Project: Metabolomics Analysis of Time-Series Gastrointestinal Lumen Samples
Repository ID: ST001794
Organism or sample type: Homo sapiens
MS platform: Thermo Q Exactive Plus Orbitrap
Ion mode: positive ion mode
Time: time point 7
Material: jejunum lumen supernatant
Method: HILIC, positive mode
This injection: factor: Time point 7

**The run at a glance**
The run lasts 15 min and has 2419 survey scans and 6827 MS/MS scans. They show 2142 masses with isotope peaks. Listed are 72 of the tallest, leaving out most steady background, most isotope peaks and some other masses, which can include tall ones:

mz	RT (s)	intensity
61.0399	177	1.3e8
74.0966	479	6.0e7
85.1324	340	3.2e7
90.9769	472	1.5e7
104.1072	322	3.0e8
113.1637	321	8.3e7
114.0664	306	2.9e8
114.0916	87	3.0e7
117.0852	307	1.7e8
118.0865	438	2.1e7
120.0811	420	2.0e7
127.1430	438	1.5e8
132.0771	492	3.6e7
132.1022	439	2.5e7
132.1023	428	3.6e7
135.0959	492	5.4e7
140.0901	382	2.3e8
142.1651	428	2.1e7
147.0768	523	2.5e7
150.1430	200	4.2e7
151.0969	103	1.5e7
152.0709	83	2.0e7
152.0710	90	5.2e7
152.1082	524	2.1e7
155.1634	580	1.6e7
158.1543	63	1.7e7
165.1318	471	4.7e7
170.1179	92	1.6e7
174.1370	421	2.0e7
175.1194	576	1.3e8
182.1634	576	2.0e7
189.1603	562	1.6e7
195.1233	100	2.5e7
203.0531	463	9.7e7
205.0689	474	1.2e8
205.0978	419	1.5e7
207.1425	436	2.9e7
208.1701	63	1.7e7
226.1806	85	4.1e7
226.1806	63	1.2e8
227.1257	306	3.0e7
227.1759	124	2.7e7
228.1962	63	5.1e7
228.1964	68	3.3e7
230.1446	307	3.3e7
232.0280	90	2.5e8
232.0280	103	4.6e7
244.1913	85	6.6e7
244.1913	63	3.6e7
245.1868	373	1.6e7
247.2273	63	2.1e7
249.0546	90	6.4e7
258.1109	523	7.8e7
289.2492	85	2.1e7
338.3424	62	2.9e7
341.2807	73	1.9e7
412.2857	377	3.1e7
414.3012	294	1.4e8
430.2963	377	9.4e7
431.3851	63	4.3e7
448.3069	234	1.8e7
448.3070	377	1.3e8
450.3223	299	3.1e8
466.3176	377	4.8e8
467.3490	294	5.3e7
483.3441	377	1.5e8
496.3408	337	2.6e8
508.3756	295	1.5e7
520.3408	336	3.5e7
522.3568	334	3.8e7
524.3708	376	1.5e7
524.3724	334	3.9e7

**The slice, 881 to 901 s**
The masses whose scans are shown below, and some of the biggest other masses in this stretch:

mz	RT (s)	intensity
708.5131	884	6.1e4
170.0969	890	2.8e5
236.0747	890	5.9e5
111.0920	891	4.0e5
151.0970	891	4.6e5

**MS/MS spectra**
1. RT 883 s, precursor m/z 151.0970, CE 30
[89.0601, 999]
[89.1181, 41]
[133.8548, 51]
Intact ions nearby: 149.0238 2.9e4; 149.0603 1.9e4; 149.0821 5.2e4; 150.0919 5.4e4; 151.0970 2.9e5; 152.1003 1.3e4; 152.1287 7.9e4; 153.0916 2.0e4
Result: Ion C6H15O4+, likely [M+H]+ of C6H14O4; structure open. Estimated probability 0.77.
Ranked candidates for C6H14O4 [M+H]+:
Triethylene glycol, OCCOCCOCCO: 0.41
none of these: 0.59
Fragment ions:
89.0601: C4H9O2+

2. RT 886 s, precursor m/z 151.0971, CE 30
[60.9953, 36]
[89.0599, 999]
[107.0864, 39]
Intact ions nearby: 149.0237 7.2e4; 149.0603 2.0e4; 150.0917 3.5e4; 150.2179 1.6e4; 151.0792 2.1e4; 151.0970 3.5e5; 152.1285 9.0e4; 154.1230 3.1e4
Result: Ion C6H15O4+, likely [M+H]+ of C6H14O4; structure open. Estimated probability 0.80.
Ranked candidates for C6H14O4 [M+H]+:
Triethylene glycol, OCCOCCOCCO: 0.11
none of these: 0.89
Fragment ions:
89.0599: C4H9O2+

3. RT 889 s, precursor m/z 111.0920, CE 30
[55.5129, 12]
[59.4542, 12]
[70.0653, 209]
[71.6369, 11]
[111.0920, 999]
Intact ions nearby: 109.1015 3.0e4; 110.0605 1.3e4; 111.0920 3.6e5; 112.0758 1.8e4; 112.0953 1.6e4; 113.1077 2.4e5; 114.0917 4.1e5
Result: Composition C6H11N2+; not identified further. This scan alone may not settle the call. Estimated probability 0.97.
Fragment ions:
111.0920: precursor
70.0653: C4H8N+

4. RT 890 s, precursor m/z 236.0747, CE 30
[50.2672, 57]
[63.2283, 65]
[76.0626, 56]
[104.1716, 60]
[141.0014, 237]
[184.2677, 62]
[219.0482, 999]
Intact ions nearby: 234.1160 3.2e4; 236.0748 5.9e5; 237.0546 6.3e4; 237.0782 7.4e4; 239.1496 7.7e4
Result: Tentative composition C12H14NO2S+. Estimated probability 0.68.
Fragment ions:
219.0482: C12H11O2S+
141.0014: C6H5O2S+

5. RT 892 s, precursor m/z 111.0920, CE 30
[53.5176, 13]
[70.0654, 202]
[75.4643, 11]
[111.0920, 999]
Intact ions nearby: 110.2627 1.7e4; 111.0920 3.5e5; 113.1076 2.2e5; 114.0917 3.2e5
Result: Composition C6H11N2+; not identified further. This scan alone may not settle the call. Estimated probability 0.97.
Fragment ions:
111.0920: precursor
70.0654: C4H8N+

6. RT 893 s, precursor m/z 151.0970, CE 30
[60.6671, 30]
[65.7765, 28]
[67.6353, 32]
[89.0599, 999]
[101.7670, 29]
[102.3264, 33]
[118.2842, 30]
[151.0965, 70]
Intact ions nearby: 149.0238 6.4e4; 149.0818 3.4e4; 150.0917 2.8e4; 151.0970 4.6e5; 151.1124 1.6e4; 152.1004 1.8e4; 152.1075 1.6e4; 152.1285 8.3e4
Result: [M+H]+ of C6H14O4, probably Triethylene glycol, OCCOCCOCCO. Estimated probability 0.74. Class: Organooxygen compounds. This scan alone may not settle the call.
Ranked candidates for C6H14O4 [M+H]+:
Triethylene glycol, OCCOCCOCCO: 0.74
none of these: 0.26
Fragment ions:
151.0965: precursor
89.0599: C4H9O2+

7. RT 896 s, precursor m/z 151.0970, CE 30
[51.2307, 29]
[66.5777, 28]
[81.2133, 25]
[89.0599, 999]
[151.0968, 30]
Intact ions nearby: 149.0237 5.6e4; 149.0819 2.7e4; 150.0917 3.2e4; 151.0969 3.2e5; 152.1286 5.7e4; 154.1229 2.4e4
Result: Ion C6H15O4+, likely [M+H]+ of C6H14O4; structure open. This scan alone may not settle the call. Estimated probability 0.71.
Ranked candidates for C6H14O4 [M+H]+:
Triethylene glycol, OCCOCCOCCO: 0.37
none of these: 0.63
Fragment ions:
151.0968: precursor
89.0599: C4H9O2+

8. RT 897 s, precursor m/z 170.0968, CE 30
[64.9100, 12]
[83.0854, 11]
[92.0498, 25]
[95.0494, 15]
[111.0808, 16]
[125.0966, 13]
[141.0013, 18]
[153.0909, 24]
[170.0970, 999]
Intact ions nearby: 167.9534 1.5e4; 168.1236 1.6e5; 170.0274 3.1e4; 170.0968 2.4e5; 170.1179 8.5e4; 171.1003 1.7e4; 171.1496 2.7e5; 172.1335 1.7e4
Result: Composition C12H12N+; not identified further. This scan alone may not settle the call.

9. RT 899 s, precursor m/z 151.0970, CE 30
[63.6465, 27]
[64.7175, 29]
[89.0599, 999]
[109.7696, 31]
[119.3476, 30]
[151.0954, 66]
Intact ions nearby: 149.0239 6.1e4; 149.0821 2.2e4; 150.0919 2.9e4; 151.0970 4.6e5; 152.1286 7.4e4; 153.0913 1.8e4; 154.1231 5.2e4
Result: Ion C6H15O4+, likely [M+H]+ of C6H14O4; structure open. This scan alone may not settle the call. Estimated probability 0.80.
Ranked candidates for C6H14O4 [M+H]+:
Triethylene glycol, OCCOCCOCCO: 0.37
none of these: 0.63
Fragment ions:
151.0954: precursor
89.0599: C4H9O2+

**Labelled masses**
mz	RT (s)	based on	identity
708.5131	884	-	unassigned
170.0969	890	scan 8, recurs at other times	probably C12H12N+ (perhaps background, or a peak's tail)
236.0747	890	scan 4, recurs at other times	tentatively C12H14NO2S+ (perhaps background, or a peak's tail)
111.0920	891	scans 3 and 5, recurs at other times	probably C6H11N2+ (perhaps background, or a peak's tail)
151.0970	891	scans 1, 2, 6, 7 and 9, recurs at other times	likely Triethylene glycol, C6H14O4 [M+H]+, usually a lab contaminant (perhaps background, or a peak's tail)